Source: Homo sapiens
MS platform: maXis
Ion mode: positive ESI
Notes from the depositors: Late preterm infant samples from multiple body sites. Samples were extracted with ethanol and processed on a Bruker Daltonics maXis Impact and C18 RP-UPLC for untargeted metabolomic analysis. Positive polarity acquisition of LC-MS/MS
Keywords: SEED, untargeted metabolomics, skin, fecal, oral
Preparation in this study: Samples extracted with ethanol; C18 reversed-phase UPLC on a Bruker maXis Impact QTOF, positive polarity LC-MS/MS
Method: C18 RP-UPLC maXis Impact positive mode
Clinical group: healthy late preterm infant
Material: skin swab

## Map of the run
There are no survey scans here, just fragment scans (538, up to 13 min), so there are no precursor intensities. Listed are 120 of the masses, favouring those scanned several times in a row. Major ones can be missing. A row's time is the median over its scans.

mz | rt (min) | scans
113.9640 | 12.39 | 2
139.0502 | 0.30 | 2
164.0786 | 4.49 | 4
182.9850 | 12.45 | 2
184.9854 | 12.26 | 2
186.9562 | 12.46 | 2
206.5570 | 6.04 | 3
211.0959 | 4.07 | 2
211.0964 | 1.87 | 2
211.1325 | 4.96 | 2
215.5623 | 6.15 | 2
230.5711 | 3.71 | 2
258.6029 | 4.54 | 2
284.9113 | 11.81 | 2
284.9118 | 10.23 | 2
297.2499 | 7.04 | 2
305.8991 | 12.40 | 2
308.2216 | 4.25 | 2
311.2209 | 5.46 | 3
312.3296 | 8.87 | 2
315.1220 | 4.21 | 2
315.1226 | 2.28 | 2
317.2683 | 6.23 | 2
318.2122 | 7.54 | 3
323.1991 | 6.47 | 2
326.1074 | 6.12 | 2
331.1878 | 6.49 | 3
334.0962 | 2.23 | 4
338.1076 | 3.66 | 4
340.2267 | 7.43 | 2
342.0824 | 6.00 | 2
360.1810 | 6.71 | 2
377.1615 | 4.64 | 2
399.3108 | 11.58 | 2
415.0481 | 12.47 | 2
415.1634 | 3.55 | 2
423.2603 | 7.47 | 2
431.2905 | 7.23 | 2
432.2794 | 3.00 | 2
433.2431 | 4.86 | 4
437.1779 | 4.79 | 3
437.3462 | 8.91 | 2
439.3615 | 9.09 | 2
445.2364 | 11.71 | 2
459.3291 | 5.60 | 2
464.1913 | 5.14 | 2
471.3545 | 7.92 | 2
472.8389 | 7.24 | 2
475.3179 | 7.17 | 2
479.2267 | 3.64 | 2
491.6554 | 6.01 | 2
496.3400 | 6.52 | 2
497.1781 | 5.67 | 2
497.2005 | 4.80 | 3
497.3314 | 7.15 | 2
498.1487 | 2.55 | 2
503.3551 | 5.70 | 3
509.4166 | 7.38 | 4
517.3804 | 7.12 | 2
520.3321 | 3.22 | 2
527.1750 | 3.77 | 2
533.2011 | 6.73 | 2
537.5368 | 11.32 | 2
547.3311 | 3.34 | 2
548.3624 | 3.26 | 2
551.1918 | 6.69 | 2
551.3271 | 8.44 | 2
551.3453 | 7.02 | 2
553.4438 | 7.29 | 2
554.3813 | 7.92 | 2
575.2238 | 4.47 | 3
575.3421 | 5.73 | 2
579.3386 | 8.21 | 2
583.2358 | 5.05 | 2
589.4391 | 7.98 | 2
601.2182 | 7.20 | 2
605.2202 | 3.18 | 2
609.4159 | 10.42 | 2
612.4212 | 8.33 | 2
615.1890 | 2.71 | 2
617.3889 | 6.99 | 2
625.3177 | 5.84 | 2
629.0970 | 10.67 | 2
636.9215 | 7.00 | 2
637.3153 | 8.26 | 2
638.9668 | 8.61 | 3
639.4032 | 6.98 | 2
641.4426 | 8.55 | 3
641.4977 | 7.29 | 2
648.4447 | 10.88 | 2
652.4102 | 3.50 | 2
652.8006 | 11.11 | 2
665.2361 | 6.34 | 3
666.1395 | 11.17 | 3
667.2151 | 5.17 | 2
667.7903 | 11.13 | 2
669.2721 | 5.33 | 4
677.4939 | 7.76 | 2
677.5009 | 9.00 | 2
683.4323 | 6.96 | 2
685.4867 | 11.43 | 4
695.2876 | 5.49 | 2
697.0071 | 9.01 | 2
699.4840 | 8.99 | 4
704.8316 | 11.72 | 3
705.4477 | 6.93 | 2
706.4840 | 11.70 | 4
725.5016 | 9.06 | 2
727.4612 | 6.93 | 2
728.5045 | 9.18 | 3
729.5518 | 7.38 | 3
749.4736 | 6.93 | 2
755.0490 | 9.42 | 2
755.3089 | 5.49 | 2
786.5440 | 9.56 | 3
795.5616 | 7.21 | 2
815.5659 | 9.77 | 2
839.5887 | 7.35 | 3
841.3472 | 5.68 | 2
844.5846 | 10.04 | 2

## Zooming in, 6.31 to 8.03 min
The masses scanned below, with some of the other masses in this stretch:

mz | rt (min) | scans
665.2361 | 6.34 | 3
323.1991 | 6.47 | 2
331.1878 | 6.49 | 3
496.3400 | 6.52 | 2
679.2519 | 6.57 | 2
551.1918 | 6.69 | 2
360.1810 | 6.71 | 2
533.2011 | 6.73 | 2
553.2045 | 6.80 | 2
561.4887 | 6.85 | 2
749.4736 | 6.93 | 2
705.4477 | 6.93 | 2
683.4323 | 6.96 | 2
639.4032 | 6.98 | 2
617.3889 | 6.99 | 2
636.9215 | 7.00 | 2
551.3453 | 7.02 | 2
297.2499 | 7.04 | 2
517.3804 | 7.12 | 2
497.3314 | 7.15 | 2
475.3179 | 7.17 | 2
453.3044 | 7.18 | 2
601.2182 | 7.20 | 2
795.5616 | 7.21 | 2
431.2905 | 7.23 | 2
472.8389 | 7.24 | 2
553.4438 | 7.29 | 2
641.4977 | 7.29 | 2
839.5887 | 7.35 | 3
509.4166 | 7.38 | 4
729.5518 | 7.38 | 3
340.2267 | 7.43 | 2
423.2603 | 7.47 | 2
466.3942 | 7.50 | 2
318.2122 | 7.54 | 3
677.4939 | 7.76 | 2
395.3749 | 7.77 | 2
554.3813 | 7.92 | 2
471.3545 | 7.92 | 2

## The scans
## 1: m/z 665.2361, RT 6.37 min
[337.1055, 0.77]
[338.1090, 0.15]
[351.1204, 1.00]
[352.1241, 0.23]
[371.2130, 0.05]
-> Candidate ion formulas, none certain: C32H42O13P+, score 0.13.

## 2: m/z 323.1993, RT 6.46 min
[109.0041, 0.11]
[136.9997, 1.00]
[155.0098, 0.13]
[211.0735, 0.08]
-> [M+H]+ of C15H31O5P, probably butyl 3-dibutoxyphosphorylpropanoate, CCCCOC(=O)CCP(=O)(OCCCC)OCCCC. Confidence 0.72.
Peak formulas, by exact mass:
211.0735 C7H16O5P+
155.0098 C3H8O5P+
136.9997 C3H6O4P+
109.0041 C2H6O3P+
Candidates for C15H31O5P [M+H]+, with the chance of each:
butyl 3-dibutoxyphosphorylpropanoate, CCCCOC(=O)CCP(=O)(OCCCC)OCCCC 0.72
other 0.28

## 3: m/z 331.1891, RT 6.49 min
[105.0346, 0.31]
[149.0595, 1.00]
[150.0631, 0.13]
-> [M+Na]+ of C18H28O4; best candidate, uncertain: 2-(2-heptoxyethoxy)ethyl benzoate, CCCCCCCOCCOCCOC(=O)c1ccccc1. Confidence 0.58.
Peak formulas, by exact mass:
105.0346 C7H5O+
Candidates for C18H28O4 [M+Na]+, with the chance of each:
2-(2-heptoxyethoxy)ethyl benzoate, CCCCCCCOCCOCCOC(=O)c1ccccc1 0.58
other 0.42

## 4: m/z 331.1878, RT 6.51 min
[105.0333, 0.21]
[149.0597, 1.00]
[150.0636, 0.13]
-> [M+Na]+ of C18H28O4; best candidate, uncertain: 2-(2-heptoxyethoxy)ethyl benzoate, CCCCCCCOCCOCCOC(=O)c1ccccc1. Confidence 0.58.
Peak formulas, by exact mass:
149.0597 C9H9O2+
105.0333 C7H5O+
Candidates for C18H28O4 [M+Na]+, with the chance of each:
2-(2-heptoxyethoxy)ethyl benzoate, CCCCCCCOCCOCCOC(=O)c1ccccc1 0.58
other 0.42

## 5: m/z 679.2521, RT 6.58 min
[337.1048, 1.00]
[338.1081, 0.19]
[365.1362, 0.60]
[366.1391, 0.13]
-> Likely formula C19H20O5 ([2M+Na]+, ion C38H40NaO10+). This ion alone may not settle the call. Confidence 0.73.

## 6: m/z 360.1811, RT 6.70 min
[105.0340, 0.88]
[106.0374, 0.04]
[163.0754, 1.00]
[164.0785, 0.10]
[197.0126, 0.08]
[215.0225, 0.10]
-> [M+NH4]+ of C20H22O5; best candidate, uncertain: Di(propylene glycol) dibenzoate, CC(COCC(C)OC(=O)c1ccccc1)OC(=O)c1ccccc1. Confidence 0.62.
Peak formulas, by exact mass:
163.0754 C10H11O2+
105.0340 C7H5O+
Candidates for C20H22O5 [M+NH4]+, with the chance of each:
Di(propylene glycol) dibenzoate, CC(COCC(C)OC(=O)c1ccccc1)OC(=O)c1ccccc1 0.62
2-(2-benzoyloxypropoxy)propyl benzoate, CC(COC(=O)c1ccccc1)OCC(C)OC(=O)c1ccccc1 0.14
2-(1-benzoyloxypropan-2-yloxy)propyl benzoate, CC(COC(=O)c1ccccc1)OC(C)COC(=O)c1ccccc1 0.06
3-(3-benzoyloxypropoxy)propyl benzoate, O=C(OCCCOCCCOC(=O)c1ccccc1)c1ccccc1 0.04
other 0.14

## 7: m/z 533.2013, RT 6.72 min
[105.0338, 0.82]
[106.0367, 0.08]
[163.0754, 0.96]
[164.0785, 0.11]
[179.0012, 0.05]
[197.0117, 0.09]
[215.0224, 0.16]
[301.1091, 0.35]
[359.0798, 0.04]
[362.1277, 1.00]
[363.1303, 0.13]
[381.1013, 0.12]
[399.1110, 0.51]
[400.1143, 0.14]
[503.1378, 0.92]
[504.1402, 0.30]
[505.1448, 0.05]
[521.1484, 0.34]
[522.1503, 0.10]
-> Tentative composition C26H26FN8O4+. This spectrum alone may not be enough to confirm it. Confidence 0.66.
Candidates for C26H25FN8O4 [M+H]+, with the chance of each:
C#CCN(Cc1cc2c(=O)[nH]c(C)nc2cc1C)c1ccc(C(=O)NC(CCc2nn[nH]n2)C(=O)O)c(F)c1 0.50
other 0.50

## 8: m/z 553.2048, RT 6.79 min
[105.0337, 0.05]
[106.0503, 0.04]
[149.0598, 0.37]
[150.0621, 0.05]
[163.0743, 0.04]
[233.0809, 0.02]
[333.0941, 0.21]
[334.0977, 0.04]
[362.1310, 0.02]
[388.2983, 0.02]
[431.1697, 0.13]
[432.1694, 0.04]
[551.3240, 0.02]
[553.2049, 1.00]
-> Tentative composition C28H34NaO10+. This scan alone may not settle the call. Confidence 0.73.
Peak formulas, by exact mass:
553.2049 C28H34NaO10+ precursor
149.0598 C9H9O2+
105.0337 C7H5O+

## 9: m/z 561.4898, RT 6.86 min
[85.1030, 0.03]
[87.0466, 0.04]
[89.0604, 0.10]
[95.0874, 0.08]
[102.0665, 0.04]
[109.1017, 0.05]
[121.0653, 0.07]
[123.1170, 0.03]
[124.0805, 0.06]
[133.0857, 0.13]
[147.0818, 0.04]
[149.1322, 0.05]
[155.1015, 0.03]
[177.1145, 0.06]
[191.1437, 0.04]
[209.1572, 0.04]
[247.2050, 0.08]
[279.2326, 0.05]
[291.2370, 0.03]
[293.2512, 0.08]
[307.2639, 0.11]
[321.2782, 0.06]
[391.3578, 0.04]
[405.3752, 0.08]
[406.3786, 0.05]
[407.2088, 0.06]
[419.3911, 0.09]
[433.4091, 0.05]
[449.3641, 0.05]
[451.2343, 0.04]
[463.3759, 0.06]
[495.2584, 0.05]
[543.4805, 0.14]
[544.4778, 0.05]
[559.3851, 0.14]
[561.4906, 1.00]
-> Tentative composition C36H65O4+. Confidence 0.72.
Peak formulas, by exact mass:
561.4906 C36H65O4+ precursor
543.4805 C36H63O3+ loss of H2O
463.3759 C29H51O4+ loss of C7H14
449.3641 C28H49O4+
433.4091 C29H53O2+
419.3911 C28H51O2+
405.3752 C27H49O2+
391.3578 C26H47O2+
321.2782 C21H37O2+
307.2639 C20H35O2+
293.2512 C19H33O2+
279.2326 C18H31O2+
247.2050 C17H27O+
191.1437 C13H19O+
149.1322 C11H17+
147.0818 C10H11O+
123.1170 C9H15+
121.0653 C8H9O+
109.1017 C8H13+
95.0874 C7H11+
85.1030 C6H13+

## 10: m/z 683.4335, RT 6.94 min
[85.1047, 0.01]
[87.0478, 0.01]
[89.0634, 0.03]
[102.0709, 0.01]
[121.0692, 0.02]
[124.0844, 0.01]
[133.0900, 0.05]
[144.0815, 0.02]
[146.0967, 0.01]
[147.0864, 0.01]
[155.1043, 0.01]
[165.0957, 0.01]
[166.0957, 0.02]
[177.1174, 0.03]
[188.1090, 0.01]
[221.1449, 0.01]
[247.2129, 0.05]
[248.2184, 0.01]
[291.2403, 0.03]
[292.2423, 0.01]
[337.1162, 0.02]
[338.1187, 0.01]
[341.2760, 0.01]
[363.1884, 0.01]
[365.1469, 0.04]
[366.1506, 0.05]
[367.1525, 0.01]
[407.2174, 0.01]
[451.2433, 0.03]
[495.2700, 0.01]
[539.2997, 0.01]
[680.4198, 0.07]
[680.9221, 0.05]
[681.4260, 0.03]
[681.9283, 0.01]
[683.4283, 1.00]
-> Tentative composition C35H64NaO11+. This scan alone may not settle the call.

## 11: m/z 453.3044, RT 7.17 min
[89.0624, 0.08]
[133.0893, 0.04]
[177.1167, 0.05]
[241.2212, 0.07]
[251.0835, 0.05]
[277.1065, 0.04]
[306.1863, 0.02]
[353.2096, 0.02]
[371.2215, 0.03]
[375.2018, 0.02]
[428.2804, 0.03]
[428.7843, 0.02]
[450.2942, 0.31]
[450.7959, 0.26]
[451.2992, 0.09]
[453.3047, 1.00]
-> Tentative composition C22H45O9+. This spectrum alone may not be enough to confirm it.

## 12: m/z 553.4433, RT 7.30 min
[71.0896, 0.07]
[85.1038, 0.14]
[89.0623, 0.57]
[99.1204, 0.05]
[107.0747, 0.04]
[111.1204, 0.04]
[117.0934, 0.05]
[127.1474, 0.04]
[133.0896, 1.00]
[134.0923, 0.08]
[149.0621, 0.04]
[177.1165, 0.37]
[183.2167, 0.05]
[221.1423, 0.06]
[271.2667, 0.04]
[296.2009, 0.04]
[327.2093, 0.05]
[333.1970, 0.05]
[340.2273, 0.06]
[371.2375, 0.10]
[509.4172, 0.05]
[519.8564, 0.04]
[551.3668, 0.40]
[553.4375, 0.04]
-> Tentative composition C28H61N2O8+. This ion alone may not settle the call. Confidence 0.83.
Peak formulas, by exact mass:
553.4375 C28H61N2O8+ precursor
509.4172 C26H57N2O7+ loss of C2H4O
371.2375 C15H35N2O8+
296.2009 C20H26NO+
271.2667 C17H35O2+
127.1474 C9H19+

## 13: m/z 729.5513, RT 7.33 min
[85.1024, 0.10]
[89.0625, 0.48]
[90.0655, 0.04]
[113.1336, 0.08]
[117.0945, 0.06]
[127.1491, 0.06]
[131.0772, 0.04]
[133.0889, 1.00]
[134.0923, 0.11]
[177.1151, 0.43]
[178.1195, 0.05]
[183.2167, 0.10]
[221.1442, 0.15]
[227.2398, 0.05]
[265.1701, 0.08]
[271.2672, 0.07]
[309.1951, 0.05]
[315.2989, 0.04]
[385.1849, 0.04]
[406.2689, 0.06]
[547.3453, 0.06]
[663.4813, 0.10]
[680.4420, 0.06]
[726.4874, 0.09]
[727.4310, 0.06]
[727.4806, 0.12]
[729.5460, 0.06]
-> Fragments with one fitting formula: 127.1491 C9H19+, 113.1336 C8H17+, 85.1024 C6H13+.

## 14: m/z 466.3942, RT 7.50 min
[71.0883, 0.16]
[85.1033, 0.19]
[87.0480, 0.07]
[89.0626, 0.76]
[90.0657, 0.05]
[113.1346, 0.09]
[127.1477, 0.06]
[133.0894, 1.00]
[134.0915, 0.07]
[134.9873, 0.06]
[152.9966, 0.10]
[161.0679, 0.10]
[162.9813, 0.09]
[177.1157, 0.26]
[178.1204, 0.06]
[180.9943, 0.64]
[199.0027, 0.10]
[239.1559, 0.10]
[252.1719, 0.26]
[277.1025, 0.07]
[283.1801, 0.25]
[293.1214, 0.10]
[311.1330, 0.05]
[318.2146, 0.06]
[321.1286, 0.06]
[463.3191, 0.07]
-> Fragments with one fitting formula: 127.1477 C9H19+, 113.1346 C8H17+.

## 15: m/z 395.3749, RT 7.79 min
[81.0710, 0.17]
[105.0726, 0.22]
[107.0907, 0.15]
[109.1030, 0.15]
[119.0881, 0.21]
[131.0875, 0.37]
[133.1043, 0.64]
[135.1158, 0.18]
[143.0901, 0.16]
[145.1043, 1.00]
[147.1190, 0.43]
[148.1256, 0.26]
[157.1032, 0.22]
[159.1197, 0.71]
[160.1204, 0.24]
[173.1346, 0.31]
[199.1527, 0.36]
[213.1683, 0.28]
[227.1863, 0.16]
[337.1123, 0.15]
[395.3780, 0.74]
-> Fragments with one fitting formula: 109.1030 C8H13+, 81.0710 C6H9+.

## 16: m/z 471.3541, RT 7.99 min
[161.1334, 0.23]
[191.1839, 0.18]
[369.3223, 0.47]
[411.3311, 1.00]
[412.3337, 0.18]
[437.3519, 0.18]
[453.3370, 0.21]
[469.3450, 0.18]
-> Tentative composition C29H47N2O3+. This scan alone may not settle the call. Confidence 0.75.
Peak formulas, by exact mass:
411.3311 C28H43O2+ loss of CH4N2O
161.1334 C12H17+

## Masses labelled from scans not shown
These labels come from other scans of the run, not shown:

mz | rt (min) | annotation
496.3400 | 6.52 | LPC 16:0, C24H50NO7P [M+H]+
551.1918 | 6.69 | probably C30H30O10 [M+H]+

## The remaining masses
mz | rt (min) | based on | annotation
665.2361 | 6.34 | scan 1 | no label
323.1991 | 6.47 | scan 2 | likely butyl 3-dibutoxyphosphorylpropanoate, C15H31O5P [M+H]+, usually a lab contaminant
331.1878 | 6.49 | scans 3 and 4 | tentatively 2-(2-heptoxyethoxy)ethyl benzoate, C18H28O4 [M+Na]+, usually a lab contaminant
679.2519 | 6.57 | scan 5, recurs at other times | probably C19H20O5 [2M+Na]+ (perhaps background, or a peak's tail)
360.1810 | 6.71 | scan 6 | tentatively Di(propylene glycol) dibenzoate, C20H22O5 [M+NH4]+, usually a lab contaminant
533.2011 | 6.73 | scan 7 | tentatively C26H26FN8O4+
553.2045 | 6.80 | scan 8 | tentatively C28H34NaO10+
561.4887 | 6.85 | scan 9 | tentatively C36H65O4+
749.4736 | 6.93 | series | likely a PEG-type polymer or detergent, one of a series with steps of C2H4O
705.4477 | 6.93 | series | likely a PEG-type polymer or detergent, one of a series with steps of C2H4O
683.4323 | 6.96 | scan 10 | tentatively C35H64NaO11+, in a PEG-type series, so probably a contaminant
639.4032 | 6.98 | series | likely a PEG-type polymer or detergent, one of a series with steps of C2H4O
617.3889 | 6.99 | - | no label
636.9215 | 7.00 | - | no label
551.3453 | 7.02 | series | likely a PEG-type polymer or detergent, one of a series with steps of C2H4O
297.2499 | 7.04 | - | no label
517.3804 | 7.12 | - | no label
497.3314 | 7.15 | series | likely a PEG-type polymer or detergent, one of a series with steps of C2H4O
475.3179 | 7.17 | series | likely a PEG-type polymer or detergent, one of a series with steps of C2H4O
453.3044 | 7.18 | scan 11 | tentatively C22H45O9+, in a PEG-type series, so probably a contaminant
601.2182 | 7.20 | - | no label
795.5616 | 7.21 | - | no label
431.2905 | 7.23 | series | likely a PEG-type polymer or detergent, one of a series with steps of C2H4O
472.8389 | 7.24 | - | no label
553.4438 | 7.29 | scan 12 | tentatively C28H61N2O8+
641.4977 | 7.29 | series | likely a PEG-type polymer or detergent, one of a series with steps of C2H4O
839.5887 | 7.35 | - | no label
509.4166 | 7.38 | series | likely a PEG-type polymer or detergent, one of a series with steps of C2H4O
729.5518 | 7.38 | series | likely a PEG-type polymer or detergent, one of a series with steps of C2H4O
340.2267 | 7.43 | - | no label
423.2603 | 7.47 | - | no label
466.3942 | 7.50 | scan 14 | no label
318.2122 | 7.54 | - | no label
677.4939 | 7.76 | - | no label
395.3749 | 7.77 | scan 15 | no label
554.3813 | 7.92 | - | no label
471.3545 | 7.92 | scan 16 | tentatively C29H47N2O3+